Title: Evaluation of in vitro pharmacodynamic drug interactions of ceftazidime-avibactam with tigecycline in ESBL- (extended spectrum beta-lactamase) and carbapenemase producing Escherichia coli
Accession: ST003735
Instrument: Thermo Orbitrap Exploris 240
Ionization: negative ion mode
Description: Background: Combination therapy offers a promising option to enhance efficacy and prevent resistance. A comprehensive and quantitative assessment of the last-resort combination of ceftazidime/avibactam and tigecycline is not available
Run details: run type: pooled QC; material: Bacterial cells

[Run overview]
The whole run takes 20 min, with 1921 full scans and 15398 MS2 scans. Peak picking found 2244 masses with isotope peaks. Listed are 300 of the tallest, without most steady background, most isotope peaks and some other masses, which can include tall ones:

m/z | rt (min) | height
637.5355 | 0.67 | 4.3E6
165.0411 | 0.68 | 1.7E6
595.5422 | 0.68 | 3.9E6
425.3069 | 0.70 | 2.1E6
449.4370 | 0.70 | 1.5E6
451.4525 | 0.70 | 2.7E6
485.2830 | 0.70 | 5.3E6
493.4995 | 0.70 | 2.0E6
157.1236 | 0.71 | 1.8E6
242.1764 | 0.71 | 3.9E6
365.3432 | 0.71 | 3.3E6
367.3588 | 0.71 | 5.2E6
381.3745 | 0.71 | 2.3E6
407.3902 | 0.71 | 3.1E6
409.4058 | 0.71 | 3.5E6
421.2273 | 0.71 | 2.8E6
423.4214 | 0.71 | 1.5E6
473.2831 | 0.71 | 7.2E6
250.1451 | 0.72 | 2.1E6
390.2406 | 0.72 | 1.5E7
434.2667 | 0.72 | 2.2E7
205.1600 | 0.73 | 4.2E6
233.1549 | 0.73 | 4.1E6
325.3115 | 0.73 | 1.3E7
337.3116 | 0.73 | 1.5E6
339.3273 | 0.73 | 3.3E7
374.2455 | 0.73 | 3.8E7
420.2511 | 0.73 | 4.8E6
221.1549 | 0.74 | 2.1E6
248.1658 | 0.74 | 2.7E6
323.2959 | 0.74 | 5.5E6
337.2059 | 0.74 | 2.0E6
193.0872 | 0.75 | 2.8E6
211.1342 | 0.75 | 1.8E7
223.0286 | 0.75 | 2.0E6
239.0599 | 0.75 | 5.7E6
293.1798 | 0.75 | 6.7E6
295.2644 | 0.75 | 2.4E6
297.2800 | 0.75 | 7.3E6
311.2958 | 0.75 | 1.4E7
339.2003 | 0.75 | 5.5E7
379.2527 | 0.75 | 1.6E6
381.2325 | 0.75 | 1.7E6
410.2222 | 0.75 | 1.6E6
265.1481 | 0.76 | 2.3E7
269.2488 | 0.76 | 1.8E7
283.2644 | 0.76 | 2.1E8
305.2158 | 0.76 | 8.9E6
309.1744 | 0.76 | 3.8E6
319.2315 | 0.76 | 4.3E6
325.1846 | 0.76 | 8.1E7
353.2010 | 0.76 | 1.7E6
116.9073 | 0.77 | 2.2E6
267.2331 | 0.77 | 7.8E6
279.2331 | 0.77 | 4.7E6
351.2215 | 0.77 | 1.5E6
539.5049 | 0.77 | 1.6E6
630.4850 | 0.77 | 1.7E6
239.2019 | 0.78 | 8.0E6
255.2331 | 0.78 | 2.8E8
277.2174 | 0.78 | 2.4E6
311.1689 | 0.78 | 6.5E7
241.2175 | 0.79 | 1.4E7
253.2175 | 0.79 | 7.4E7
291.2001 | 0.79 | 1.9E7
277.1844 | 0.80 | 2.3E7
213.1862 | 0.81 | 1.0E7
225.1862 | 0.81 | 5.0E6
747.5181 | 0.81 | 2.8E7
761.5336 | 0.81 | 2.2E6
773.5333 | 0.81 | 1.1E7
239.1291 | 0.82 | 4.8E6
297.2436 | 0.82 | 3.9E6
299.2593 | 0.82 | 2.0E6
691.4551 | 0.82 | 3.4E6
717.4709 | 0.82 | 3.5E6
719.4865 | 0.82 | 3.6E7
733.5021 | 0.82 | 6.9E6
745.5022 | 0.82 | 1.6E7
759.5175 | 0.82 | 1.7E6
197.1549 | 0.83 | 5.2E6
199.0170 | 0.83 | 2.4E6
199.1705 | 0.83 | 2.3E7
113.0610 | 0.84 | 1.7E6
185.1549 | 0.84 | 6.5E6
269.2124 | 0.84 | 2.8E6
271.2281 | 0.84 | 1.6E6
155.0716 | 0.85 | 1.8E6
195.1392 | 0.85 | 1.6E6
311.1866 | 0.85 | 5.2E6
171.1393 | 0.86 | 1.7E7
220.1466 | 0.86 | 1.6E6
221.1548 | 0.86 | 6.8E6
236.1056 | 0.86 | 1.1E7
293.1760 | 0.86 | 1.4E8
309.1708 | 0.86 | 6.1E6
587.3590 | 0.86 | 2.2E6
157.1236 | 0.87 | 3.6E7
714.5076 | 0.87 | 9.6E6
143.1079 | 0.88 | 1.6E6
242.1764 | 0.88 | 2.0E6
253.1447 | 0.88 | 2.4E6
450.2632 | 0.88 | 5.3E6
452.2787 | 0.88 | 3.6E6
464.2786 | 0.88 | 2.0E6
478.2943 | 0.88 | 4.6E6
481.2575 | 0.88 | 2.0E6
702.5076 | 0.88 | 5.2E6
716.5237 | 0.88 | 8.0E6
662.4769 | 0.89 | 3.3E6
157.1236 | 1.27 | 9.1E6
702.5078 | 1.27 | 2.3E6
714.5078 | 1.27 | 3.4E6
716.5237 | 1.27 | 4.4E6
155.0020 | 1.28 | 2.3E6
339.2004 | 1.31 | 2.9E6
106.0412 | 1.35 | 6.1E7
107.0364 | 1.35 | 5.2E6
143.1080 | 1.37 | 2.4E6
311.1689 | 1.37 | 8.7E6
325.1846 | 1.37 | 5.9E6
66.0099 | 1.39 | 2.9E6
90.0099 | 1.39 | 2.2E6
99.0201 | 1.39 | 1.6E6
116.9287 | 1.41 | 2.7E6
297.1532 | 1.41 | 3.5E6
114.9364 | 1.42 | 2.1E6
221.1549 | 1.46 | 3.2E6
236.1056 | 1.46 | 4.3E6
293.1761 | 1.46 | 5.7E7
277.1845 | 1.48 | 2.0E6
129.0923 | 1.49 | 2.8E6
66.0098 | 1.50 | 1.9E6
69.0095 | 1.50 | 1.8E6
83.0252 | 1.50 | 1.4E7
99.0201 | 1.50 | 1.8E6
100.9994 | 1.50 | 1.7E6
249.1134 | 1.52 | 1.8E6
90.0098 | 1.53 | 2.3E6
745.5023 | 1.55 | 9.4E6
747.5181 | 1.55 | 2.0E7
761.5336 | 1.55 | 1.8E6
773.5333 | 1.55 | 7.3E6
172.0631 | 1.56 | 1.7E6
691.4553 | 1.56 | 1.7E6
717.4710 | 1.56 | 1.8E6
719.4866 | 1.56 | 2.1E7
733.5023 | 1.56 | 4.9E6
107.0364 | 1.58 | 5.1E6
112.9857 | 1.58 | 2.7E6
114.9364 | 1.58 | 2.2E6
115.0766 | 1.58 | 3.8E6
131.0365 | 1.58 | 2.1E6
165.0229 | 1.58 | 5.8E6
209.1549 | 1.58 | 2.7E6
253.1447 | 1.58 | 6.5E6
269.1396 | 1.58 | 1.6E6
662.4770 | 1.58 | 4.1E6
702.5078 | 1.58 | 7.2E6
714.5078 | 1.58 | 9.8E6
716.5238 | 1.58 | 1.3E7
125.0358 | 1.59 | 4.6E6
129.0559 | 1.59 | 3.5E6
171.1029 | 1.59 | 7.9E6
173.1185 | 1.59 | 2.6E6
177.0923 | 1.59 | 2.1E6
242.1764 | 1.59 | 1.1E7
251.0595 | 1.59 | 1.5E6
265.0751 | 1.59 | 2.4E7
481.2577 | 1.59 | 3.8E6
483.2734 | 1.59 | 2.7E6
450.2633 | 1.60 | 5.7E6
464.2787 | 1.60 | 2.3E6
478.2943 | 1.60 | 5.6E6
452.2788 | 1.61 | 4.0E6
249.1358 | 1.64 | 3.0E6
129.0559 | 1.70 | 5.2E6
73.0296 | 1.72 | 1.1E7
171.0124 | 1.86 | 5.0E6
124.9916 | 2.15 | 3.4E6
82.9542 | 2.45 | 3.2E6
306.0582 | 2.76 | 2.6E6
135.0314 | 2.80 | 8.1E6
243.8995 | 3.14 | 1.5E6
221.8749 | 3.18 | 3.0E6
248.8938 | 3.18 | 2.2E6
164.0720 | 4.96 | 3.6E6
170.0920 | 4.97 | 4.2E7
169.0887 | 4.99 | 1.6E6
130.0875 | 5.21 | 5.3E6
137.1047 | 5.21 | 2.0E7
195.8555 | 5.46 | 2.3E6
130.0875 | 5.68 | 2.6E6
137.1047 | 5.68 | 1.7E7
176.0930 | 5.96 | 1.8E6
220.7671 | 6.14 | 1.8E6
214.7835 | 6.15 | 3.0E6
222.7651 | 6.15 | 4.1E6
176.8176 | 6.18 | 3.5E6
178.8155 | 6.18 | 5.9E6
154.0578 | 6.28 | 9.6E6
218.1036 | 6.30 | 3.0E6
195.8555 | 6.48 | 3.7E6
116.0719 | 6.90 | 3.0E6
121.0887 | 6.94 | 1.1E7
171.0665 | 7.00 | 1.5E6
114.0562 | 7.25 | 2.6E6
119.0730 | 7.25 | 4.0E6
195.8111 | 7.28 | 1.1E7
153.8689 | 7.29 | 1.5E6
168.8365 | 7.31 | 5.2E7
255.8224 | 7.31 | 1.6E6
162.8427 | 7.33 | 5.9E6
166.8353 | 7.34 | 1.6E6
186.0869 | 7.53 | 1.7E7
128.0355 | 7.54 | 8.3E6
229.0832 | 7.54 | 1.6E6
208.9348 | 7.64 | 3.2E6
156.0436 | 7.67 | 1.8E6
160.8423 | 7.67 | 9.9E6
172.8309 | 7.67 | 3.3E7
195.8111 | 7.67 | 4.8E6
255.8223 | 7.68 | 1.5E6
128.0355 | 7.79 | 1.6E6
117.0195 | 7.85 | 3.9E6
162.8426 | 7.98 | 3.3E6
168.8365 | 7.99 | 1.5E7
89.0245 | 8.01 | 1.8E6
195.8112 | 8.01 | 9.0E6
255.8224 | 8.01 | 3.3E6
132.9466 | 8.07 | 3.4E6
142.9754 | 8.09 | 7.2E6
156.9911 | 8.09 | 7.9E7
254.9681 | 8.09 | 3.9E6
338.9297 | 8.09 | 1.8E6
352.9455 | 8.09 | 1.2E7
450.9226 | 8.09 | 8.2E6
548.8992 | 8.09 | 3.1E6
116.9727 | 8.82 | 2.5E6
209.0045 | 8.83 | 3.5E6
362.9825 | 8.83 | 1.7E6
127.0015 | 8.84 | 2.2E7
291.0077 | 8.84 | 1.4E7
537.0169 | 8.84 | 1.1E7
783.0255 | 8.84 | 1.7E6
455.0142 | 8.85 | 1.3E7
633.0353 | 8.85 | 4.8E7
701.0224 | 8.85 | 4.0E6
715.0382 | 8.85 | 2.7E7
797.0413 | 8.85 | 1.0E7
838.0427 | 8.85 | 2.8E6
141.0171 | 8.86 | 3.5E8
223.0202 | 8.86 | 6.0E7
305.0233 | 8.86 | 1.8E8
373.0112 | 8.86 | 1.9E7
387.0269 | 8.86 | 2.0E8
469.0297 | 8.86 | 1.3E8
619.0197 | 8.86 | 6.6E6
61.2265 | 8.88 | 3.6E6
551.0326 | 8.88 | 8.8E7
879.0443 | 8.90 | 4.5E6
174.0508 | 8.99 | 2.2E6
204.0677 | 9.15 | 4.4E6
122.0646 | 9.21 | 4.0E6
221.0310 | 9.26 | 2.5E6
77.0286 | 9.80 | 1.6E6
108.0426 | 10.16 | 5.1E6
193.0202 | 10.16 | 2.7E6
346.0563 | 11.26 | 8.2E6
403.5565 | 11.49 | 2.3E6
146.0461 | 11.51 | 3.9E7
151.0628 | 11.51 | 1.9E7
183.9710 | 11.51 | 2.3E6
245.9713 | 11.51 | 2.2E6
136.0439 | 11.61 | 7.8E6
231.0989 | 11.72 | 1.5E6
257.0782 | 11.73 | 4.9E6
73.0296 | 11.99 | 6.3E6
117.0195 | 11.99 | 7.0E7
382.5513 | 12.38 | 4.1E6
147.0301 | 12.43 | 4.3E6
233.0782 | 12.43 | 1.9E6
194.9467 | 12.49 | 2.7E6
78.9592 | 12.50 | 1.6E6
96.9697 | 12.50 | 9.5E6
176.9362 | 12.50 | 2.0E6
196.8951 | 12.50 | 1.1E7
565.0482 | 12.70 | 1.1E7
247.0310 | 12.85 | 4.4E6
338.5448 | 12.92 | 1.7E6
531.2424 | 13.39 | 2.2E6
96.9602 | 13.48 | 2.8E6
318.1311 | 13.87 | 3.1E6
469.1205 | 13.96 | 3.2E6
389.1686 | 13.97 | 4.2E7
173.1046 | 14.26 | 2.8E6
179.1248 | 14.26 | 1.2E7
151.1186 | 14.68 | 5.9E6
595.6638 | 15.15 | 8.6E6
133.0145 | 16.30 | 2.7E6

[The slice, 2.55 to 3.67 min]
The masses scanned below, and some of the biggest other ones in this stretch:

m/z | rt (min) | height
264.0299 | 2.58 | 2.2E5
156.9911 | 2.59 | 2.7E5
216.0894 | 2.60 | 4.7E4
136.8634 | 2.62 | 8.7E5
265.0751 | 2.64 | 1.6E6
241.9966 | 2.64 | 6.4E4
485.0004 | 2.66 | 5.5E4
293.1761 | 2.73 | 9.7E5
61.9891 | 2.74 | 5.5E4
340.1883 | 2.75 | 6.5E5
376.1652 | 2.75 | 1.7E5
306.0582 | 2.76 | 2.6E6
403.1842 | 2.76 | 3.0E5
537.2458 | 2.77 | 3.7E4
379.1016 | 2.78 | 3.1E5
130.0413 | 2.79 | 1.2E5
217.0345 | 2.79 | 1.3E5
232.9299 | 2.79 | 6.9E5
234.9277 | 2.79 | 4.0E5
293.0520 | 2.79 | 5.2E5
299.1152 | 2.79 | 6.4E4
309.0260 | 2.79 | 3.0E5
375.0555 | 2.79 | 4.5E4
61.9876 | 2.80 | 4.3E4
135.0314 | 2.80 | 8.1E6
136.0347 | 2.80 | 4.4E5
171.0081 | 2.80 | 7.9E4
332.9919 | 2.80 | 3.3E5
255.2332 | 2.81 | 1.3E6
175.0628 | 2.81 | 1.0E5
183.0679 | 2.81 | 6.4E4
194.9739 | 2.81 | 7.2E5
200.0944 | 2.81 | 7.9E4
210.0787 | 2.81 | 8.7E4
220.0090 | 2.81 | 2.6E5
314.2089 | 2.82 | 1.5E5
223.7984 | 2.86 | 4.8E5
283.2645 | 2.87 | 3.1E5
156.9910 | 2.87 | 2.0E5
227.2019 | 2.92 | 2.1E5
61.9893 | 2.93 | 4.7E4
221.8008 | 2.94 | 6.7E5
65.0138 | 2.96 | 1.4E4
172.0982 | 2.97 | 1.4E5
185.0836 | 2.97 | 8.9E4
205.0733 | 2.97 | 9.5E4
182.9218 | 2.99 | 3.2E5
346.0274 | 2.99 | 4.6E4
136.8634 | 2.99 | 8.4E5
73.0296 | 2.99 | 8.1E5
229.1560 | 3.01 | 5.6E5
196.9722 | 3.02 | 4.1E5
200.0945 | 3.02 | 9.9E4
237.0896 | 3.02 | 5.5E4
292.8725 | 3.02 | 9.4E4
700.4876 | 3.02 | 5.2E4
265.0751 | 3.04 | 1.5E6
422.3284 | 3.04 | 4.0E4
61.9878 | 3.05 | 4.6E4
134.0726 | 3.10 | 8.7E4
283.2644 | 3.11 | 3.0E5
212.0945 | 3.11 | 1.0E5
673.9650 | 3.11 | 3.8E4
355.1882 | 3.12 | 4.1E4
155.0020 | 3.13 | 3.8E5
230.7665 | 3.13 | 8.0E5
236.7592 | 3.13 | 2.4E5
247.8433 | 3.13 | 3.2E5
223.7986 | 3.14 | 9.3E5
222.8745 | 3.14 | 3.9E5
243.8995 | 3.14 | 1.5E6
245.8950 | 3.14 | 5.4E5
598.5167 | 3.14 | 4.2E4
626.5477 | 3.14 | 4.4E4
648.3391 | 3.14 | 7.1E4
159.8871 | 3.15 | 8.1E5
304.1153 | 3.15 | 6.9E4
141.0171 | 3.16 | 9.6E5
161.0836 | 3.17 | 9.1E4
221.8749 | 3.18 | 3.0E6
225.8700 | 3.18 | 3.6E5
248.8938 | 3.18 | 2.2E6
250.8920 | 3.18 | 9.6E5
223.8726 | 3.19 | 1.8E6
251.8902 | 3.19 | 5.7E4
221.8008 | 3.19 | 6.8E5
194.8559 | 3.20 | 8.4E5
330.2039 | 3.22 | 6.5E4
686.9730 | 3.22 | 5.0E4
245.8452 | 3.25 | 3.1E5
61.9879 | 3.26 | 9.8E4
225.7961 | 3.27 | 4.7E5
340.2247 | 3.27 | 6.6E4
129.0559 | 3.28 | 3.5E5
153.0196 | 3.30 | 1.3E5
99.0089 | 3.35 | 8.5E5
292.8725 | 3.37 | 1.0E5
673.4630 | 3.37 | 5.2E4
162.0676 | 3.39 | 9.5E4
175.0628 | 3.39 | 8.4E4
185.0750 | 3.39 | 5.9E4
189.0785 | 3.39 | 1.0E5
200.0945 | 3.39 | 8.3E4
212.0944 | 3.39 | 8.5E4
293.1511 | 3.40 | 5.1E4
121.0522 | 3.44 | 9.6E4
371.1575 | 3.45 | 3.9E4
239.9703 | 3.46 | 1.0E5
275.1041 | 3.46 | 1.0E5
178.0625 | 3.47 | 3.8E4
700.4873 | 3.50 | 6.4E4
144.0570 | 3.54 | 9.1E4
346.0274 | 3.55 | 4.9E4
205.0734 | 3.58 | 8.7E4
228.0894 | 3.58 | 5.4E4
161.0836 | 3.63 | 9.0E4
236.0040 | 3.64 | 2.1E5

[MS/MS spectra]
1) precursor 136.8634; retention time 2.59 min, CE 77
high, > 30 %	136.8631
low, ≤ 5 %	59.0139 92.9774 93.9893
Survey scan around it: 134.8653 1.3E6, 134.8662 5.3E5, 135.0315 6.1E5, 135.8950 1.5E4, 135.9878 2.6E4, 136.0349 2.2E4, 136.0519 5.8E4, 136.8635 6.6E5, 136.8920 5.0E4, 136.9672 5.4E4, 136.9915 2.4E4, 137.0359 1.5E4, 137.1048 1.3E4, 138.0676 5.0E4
Reads as inorganic or metal-containing ion. A better scan would help confirm this.

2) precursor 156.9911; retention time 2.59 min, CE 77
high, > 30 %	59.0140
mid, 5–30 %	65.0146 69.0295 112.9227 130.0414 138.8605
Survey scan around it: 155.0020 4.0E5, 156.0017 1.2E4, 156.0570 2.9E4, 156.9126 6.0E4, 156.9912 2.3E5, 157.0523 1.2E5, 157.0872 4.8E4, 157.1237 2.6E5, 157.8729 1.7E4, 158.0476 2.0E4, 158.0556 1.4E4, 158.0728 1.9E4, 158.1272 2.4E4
Losses from the precursor: H3PO4 to 59.0140. The spectrum may be mixed.

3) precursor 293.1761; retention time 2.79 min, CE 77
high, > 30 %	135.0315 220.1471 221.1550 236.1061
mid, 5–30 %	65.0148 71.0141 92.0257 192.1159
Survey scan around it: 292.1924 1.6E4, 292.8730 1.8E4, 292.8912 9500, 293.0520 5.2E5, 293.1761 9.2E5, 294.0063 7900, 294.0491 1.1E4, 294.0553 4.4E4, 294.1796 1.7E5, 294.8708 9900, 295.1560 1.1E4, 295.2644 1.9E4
Ion formula C17H25O4-; adduct and structure open. Likely class: Prenol lipids.
Assigned peaks: 71.0141 = C3H3O2-; 220.1471 = C14H20O2-•; 221.1550 = C14H21O2-; 236.1061 = C13H16O4-•

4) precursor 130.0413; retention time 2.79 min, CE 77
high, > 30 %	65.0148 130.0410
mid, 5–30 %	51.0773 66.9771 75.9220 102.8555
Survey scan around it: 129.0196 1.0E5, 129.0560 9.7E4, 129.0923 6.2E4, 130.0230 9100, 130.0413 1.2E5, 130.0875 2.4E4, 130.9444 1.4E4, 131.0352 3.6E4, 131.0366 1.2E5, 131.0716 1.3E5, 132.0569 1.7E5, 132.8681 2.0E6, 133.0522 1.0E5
C7H4N3-; most likely C7H5N3 as [M-H]-. No structure assigned.

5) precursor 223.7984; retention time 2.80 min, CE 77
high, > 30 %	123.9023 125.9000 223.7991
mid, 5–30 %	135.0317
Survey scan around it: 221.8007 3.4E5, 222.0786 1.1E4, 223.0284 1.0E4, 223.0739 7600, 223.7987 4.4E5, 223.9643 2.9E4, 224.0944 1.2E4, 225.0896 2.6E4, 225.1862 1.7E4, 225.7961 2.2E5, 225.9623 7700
Reads as inorganic or metal-containing ion. A better scan would help confirm this.

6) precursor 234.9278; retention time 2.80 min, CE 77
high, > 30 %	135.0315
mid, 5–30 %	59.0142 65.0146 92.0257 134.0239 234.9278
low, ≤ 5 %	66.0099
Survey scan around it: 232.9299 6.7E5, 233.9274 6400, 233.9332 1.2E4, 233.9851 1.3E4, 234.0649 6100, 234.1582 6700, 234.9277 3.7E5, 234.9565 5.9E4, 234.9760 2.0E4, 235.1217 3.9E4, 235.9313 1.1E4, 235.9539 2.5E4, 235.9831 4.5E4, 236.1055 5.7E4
Unassigned.

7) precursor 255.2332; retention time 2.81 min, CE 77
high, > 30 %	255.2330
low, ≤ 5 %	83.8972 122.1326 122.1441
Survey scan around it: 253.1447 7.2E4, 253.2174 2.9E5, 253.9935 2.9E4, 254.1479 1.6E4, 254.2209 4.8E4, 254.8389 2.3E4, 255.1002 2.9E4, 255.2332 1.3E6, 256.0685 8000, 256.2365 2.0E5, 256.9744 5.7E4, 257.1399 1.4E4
Ion formula C16H31O2-; adduct and structure open.

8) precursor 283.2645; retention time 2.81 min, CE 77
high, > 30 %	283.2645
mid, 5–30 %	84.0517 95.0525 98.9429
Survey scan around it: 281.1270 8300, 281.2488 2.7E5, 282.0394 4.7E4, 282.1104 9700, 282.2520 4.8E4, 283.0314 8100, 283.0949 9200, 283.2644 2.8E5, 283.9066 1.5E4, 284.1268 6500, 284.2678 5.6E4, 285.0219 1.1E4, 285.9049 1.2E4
Best ion formula, uncertain: C18H35O2-.

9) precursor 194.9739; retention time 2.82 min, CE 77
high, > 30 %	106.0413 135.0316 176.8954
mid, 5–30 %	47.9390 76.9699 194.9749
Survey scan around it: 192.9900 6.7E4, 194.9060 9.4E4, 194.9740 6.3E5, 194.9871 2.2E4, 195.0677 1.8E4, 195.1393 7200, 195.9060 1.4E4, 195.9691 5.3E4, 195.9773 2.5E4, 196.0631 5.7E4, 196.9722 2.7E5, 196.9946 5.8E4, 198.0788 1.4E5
Reads as inorganic or metal-containing ion. A better scan would help confirm this.

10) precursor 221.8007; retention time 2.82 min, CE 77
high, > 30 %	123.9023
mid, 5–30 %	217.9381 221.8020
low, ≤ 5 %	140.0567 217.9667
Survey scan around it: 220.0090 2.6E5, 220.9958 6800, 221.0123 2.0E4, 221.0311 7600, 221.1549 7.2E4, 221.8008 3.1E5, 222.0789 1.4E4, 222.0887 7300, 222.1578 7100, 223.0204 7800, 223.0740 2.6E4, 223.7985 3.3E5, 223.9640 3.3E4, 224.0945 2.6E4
Reads as inorganic or metal-containing ion.

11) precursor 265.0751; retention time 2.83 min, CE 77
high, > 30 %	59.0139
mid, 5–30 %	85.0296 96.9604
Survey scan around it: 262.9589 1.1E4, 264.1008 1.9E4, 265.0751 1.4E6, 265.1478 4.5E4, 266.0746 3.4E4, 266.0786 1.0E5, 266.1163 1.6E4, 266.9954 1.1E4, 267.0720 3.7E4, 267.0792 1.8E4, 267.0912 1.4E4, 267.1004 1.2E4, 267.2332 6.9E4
C10H17O6S-; most likely C10H18O6S as [M-H]-. No structure assigned. A better scan would help confirm this.
Assigned peaks: 59.0139 = C2H3O2-; 85.0296 = C4H5O2-; 96.9604 = HO4S-

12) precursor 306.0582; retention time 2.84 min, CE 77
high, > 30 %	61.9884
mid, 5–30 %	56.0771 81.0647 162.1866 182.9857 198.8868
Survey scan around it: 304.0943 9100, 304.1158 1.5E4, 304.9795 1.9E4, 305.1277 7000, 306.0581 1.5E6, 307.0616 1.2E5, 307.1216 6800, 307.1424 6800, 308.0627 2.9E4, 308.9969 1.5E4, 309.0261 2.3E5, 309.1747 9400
Ranked ion formulas (unconfirmed): C9H12N3O9- 0.22.

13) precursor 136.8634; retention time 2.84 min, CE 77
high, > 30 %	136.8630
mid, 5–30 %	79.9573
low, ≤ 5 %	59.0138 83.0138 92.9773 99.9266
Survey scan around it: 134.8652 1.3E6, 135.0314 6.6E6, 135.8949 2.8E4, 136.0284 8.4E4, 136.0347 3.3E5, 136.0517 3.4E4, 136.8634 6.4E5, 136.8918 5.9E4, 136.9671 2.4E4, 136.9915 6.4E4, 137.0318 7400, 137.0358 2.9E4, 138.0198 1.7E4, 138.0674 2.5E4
Reads as inorganic or metal-containing ion. A better scan would help confirm this.

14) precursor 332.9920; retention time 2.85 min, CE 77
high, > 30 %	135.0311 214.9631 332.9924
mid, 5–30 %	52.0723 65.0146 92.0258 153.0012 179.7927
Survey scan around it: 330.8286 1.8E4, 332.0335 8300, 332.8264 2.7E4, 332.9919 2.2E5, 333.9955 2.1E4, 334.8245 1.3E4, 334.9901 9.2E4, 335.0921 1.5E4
Unassigned.

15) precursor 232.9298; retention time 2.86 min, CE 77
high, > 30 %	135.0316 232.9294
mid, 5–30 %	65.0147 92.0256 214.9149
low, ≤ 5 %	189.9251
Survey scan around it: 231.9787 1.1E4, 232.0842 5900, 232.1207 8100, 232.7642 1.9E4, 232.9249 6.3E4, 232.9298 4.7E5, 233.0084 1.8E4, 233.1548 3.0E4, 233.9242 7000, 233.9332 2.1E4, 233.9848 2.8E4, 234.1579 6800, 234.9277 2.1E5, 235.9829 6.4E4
Reads as inorganic or metal-containing ion. A better scan would help confirm this.

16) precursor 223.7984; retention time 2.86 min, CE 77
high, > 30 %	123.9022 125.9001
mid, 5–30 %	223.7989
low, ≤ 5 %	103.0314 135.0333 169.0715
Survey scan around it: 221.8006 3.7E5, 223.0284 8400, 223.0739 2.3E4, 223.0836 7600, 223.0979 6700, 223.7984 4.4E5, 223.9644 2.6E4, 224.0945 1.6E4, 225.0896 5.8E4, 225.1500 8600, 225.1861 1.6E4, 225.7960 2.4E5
Reads as inorganic or metal-containing ion. A better scan would help confirm this.

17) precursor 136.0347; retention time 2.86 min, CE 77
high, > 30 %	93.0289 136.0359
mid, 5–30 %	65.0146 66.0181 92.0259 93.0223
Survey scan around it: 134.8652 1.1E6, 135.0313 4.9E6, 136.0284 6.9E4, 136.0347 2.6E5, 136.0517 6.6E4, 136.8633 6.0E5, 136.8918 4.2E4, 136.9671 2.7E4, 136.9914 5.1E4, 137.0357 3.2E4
Ion formula C5H3N4O-; adduct and structure open. The selected precursor is its M+1 isotope peak.

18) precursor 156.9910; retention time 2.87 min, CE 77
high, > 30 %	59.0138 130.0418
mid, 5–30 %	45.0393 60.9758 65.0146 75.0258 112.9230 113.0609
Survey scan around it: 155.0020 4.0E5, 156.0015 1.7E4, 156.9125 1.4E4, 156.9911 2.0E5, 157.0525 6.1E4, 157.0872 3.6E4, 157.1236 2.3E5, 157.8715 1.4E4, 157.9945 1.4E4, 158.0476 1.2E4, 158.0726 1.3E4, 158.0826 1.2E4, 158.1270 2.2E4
Losses from the precursor: H3PO4 to 59.0138. The spectrum may be mixed.

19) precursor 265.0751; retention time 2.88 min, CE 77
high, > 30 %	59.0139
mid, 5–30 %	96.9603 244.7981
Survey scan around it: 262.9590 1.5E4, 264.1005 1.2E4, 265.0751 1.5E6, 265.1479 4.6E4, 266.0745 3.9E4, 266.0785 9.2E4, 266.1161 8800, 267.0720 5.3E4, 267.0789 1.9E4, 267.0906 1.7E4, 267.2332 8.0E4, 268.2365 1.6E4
Best ion formula, uncertain: C10H17O6S-.
Assigned peaks: 59.0139 = C2H3O2-; 96.9603 = HO4S-

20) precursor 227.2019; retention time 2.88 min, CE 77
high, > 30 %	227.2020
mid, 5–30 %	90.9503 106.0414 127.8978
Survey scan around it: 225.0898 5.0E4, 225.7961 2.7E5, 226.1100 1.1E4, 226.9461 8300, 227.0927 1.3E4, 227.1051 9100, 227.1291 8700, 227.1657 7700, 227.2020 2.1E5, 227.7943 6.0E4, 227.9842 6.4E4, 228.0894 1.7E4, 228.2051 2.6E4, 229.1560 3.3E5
Best ion formula, uncertain: C14H27O2-.

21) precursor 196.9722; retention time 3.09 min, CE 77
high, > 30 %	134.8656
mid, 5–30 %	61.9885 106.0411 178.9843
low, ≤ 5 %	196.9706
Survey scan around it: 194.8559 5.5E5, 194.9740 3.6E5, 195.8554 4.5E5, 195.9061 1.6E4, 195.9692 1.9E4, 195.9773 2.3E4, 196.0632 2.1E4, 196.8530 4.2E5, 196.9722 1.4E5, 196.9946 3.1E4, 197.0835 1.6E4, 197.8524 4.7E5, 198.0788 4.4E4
Reads as inorganic or metal-containing ion. The spectrum may be mixed.

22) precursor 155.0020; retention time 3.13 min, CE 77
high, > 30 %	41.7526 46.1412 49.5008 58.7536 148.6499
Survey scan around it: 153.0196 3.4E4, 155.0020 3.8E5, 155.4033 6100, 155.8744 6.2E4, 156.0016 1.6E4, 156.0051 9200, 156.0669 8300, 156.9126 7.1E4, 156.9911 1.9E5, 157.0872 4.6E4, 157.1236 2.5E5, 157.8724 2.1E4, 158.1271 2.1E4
Best ion formula, uncertain: C3H7O5S-. A better scan would help confirm this. Some main peaks are unassigned, so the spectrum may be mixed.

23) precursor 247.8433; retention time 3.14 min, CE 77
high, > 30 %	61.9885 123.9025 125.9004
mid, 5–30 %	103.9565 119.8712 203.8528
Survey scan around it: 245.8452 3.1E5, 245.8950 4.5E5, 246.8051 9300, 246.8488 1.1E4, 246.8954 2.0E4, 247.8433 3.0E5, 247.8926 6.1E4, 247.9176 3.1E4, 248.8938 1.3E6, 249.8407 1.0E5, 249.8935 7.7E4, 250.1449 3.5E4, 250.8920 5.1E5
Reads as inorganic or metal-containing ion.

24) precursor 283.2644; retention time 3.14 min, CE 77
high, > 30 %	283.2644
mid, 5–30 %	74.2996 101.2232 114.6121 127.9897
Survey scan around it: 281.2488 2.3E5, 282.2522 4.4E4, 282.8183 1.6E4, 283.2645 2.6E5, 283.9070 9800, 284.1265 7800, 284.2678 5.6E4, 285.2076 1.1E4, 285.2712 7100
Ion formula C18H35O2-; adduct and structure open. A better scan would help confirm this.

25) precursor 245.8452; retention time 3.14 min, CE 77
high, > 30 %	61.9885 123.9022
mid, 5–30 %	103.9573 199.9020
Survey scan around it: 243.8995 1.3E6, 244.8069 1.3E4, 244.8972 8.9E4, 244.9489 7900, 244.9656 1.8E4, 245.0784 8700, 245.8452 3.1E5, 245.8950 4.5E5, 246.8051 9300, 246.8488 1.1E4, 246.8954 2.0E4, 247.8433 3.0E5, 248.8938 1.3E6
Reads as inorganic or metal-containing ion. The spectrum may be mixed.

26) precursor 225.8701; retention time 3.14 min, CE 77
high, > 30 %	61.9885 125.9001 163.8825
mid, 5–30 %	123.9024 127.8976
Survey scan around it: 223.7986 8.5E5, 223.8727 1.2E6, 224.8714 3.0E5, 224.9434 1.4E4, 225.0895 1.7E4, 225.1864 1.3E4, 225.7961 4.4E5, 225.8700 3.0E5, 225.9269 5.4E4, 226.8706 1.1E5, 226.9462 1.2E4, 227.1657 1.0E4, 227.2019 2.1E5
Reads as inorganic or metal-containing ion. The spectrum may be mixed.

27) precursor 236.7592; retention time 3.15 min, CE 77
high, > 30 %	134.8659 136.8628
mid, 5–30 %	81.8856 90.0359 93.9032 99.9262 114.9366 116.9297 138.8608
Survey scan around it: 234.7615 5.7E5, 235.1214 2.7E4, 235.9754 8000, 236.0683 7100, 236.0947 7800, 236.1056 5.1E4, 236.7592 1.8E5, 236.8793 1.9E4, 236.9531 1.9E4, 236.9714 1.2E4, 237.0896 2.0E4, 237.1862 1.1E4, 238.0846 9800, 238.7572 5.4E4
Reads as inorganic or metal-containing ion.

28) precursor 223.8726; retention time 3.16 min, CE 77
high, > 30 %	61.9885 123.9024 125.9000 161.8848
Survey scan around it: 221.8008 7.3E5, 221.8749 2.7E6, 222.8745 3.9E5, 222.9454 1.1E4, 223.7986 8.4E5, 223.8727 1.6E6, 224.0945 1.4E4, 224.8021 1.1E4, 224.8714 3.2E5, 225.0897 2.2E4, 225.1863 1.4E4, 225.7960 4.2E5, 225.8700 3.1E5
Reads as inorganic or metal-containing ion.

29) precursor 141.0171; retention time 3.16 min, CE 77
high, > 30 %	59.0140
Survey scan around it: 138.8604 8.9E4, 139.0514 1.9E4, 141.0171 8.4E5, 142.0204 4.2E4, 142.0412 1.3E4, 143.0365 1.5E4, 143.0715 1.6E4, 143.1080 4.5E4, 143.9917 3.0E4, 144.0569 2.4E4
Best ion formula, uncertain: C4H6NaO4-. This ion alone may not settle the call.
Assigned peaks: 59.0140 = C2H3O2-

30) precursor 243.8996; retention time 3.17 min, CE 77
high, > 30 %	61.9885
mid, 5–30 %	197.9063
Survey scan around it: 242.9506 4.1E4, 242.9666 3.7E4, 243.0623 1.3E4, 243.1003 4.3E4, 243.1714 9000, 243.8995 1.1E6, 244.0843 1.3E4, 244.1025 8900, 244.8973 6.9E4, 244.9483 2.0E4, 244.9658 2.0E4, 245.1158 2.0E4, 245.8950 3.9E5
Reads as inorganic or metal-containing ion. A better scan would help confirm this.

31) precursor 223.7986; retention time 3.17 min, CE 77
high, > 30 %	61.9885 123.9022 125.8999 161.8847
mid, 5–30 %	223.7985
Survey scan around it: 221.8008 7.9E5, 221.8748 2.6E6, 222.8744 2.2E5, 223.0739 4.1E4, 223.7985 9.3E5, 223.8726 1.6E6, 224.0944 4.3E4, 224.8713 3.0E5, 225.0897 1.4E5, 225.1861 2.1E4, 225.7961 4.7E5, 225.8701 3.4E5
Reads as inorganic or metal-containing ion. The spectrum may be mixed.

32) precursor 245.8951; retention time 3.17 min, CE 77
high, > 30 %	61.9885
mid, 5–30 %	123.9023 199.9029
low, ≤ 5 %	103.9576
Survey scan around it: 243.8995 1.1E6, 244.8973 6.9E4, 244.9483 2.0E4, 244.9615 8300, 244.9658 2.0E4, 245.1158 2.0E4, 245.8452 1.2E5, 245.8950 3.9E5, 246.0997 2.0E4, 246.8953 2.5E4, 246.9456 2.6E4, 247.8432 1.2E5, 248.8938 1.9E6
Reads as inorganic or metal-containing ion.

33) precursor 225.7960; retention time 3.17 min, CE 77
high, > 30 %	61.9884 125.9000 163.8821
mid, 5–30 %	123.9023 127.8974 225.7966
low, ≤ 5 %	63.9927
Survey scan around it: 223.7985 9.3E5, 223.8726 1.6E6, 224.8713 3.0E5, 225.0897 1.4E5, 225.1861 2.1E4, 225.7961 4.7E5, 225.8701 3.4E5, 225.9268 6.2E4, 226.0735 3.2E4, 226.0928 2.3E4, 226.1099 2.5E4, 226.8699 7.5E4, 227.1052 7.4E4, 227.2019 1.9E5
Reads as inorganic or metal-containing ion. The spectrum may be mixed.

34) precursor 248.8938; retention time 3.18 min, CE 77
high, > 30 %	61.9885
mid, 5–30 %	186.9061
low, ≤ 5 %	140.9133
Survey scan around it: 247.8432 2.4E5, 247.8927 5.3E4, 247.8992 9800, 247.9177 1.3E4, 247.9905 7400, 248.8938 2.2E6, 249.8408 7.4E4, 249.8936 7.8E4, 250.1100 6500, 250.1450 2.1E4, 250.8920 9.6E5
Reads as inorganic or metal-containing ion.

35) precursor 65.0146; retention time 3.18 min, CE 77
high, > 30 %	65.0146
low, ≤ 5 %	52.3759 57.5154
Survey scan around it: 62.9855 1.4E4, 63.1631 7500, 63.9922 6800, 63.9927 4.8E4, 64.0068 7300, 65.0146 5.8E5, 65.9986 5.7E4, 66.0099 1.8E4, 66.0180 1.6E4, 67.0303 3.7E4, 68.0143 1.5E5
Best ion formula, uncertain: C3HN2-. A better scan would help confirm this.

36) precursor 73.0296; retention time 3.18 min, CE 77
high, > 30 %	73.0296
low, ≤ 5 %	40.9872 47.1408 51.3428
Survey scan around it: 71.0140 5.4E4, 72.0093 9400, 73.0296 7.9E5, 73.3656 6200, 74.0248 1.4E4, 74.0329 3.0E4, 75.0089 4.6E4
Best ion formula, uncertain: C3H5O2-. A better scan would help confirm this.

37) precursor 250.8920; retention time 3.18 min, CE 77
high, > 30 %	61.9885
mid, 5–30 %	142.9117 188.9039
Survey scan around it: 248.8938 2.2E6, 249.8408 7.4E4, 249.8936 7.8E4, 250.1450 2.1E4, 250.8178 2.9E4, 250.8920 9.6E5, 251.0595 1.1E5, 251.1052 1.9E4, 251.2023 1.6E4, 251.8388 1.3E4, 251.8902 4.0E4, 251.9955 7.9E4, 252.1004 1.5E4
Reads as inorganic or metal-containing ion.

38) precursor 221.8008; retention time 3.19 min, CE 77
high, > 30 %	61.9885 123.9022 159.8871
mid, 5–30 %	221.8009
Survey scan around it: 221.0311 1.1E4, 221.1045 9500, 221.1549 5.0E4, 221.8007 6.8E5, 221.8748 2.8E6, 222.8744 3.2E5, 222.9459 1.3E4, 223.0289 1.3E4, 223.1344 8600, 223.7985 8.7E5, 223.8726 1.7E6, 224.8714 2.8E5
Reads as inorganic or metal-containing ion. The spectrum may be mixed.

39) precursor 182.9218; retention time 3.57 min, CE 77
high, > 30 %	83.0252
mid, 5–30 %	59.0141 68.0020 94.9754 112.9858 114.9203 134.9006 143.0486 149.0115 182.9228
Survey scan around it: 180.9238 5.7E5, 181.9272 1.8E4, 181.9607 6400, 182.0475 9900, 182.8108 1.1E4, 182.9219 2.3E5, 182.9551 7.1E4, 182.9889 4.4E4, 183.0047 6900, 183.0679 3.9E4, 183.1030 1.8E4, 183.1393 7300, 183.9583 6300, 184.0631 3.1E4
Not annotated.

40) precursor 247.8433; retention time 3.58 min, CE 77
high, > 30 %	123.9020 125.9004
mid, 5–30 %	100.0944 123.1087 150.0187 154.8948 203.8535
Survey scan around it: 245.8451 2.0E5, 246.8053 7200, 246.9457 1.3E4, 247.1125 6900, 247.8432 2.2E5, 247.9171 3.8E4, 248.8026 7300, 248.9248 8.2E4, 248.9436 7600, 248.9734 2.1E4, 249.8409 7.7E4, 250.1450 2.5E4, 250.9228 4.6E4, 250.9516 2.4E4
Reads as inorganic or metal-containing ion.

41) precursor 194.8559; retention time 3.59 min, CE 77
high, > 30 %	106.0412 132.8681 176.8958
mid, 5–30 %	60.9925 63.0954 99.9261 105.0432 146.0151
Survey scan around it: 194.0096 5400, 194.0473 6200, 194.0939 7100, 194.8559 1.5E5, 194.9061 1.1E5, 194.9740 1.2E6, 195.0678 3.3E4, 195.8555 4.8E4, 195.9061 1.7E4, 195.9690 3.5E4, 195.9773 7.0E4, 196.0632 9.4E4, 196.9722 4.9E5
Reads as inorganic or metal-containing ion. A better scan would help confirm this. The spectrum may be mixed.

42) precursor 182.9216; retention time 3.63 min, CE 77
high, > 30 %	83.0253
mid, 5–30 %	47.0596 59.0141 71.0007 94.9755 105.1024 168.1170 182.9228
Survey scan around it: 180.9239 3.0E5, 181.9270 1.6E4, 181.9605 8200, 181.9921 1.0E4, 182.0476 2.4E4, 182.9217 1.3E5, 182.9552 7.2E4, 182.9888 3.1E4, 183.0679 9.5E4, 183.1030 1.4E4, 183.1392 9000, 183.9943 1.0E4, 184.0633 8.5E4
Unassigned. The spectrum may be mixed.

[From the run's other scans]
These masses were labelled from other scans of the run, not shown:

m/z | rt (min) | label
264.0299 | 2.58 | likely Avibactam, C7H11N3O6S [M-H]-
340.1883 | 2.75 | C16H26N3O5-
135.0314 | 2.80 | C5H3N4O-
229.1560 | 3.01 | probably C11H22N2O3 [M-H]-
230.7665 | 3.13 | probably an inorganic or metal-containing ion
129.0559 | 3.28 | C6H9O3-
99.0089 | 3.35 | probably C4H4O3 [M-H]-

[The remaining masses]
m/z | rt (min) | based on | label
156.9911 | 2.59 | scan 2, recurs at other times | unknown (perhaps background, or a peak's tail)
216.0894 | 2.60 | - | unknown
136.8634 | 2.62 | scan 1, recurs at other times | probably an inorganic or metal-containing ion (perhaps background, or a peak's tail)
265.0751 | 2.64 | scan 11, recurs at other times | probably C10H18O6S [M-H]- (perhaps background, or a peak's tail)
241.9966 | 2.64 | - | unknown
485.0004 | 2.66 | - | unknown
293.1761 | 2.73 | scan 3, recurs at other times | C17H25O4- (perhaps background, or a peak's tail)
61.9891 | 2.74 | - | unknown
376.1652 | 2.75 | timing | probably [M+Cl]- of the molecule that gives 340.1883 (C16H27N3O5)
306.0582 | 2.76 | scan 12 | unknown
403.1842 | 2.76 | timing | probably [M+NO3]- of the molecule that gives 340.1883 (C16H27N3O5)
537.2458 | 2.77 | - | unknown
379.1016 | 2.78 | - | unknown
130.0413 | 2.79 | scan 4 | probably C7H5N3 [M-H]-
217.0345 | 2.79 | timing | probably [M-H+CH3COONa]- of the molecule that gives 135.0314 (C5H4N4O)
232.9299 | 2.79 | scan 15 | probably an inorganic or metal-containing ion
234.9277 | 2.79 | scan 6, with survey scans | probably an isotope peak of 232.9299
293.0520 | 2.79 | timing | probably [2M+Na-2H]- of the molecule that gives 135.0314 (C5H4N4O)
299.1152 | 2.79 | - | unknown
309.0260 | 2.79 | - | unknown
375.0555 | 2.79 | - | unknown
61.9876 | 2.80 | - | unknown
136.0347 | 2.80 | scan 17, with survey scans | probably an isotope peak of 135.0314
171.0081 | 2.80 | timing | probably [M+Cl]- of the molecule that gives 135.0314 (C5H4N4O)
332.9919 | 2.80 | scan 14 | unknown
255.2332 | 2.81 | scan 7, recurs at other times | probably C16H31O2- (perhaps background, or a peak's tail)
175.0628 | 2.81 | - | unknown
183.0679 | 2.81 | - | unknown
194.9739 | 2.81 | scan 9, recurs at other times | probably an inorganic or metal-containing ion (perhaps background, or a peak's tail)
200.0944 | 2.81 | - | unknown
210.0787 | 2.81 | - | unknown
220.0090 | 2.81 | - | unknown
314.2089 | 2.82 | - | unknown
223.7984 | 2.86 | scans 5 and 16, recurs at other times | probably an inorganic or metal-containing ion (perhaps background, or a peak's tail)
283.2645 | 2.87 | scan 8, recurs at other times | tentatively C18H35O2- (perhaps background, or a peak's tail)
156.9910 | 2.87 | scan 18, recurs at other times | unknown (perhaps background, or a peak's tail)
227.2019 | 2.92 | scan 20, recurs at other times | tentatively C14H27O2- (perhaps background, or a peak's tail)
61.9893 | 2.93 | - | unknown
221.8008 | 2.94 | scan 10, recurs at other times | probably an inorganic or metal-containing ion (perhaps background, or a peak's tail)
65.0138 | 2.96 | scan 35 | tentatively C3HN2-
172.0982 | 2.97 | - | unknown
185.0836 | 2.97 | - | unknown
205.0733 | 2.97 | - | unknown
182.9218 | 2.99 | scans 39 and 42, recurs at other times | unknown (perhaps background, or a peak's tail)
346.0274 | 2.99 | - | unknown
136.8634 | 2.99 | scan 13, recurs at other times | probably an inorganic or metal-containing ion (perhaps background, or a peak's tail)
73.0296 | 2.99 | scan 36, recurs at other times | tentatively C3H5O2- (perhaps background, or a peak's tail)
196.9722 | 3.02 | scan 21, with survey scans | probably an isotope peak of 194.9740
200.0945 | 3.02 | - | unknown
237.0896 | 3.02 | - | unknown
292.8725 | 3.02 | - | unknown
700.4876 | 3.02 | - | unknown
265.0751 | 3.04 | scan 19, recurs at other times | tentatively C10H17O6S- (perhaps background, or a peak's tail)
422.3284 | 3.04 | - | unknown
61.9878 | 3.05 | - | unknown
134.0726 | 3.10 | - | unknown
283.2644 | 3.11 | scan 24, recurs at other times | probably C18H35O2- (perhaps background, or a peak's tail)
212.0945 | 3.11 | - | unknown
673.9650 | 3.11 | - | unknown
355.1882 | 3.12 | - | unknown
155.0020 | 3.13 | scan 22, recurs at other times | tentatively C3H7O5S- (the spectrum may be mixed) (perhaps background, or a peak's tail)
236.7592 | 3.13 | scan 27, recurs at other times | probably an inorganic or metal-containing ion (perhaps background, or a peak's tail)
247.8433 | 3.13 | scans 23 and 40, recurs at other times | probably an inorganic or metal-containing ion (perhaps background, or a peak's tail)
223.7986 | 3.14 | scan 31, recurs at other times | probably an inorganic or metal-containing ion (perhaps background, or a peak's tail)
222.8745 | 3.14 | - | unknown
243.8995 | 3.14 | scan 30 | probably an inorganic or metal-containing ion
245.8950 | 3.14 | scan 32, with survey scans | probably an isotope peak of 243.8995
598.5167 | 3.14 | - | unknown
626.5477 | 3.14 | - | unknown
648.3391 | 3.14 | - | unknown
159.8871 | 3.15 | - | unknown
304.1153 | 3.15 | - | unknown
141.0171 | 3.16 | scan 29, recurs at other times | tentatively C4H6NaO4- (perhaps background, or a peak's tail)
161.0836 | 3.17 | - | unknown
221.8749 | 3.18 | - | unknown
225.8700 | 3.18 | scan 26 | probably an inorganic or metal-containing ion
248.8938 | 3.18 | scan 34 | probably an inorganic or metal-containing ion
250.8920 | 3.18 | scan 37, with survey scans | probably an isotope peak of 248.8938
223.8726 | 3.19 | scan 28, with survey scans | probably an isotope peak of 221.8749
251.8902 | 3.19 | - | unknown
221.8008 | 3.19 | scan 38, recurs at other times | probably an inorganic or metal-containing ion (perhaps background, or a peak's tail)
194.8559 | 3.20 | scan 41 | probably an inorganic or metal-containing ion
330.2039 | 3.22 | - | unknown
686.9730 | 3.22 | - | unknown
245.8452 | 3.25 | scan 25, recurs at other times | probably an inorganic or metal-containing ion (perhaps background, or a peak's tail)
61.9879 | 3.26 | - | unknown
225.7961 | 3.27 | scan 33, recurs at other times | probably an inorganic or metal-containing ion (perhaps background, or a peak's tail)
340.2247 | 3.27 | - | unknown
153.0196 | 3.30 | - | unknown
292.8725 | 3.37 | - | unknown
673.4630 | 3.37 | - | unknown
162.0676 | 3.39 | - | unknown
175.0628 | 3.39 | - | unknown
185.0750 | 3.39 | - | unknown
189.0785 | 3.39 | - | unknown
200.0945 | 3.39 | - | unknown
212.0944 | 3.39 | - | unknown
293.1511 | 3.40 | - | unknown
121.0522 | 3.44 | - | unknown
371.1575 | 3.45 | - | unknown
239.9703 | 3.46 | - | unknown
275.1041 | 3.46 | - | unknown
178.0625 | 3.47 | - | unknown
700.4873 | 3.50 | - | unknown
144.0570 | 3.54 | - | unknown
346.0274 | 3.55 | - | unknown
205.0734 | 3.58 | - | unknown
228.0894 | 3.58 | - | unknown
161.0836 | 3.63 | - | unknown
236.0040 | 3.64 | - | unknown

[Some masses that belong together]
- At 2.75 min, 3 masses probably come from one molecule, C16H27N3O5: 340.1883 [M-H]-, 376.1652 [M+Cl]- and 403.1842 [M+NO3]-.
- At 2.80 min, 4 masses probably come from one molecule, C5H4N4O: 135.0314 [M-H]-, 171.0081 [M+Cl]-, 217.0345 [M-H+CH3COONa]- and 293.0520 [2M+Na-2H]-.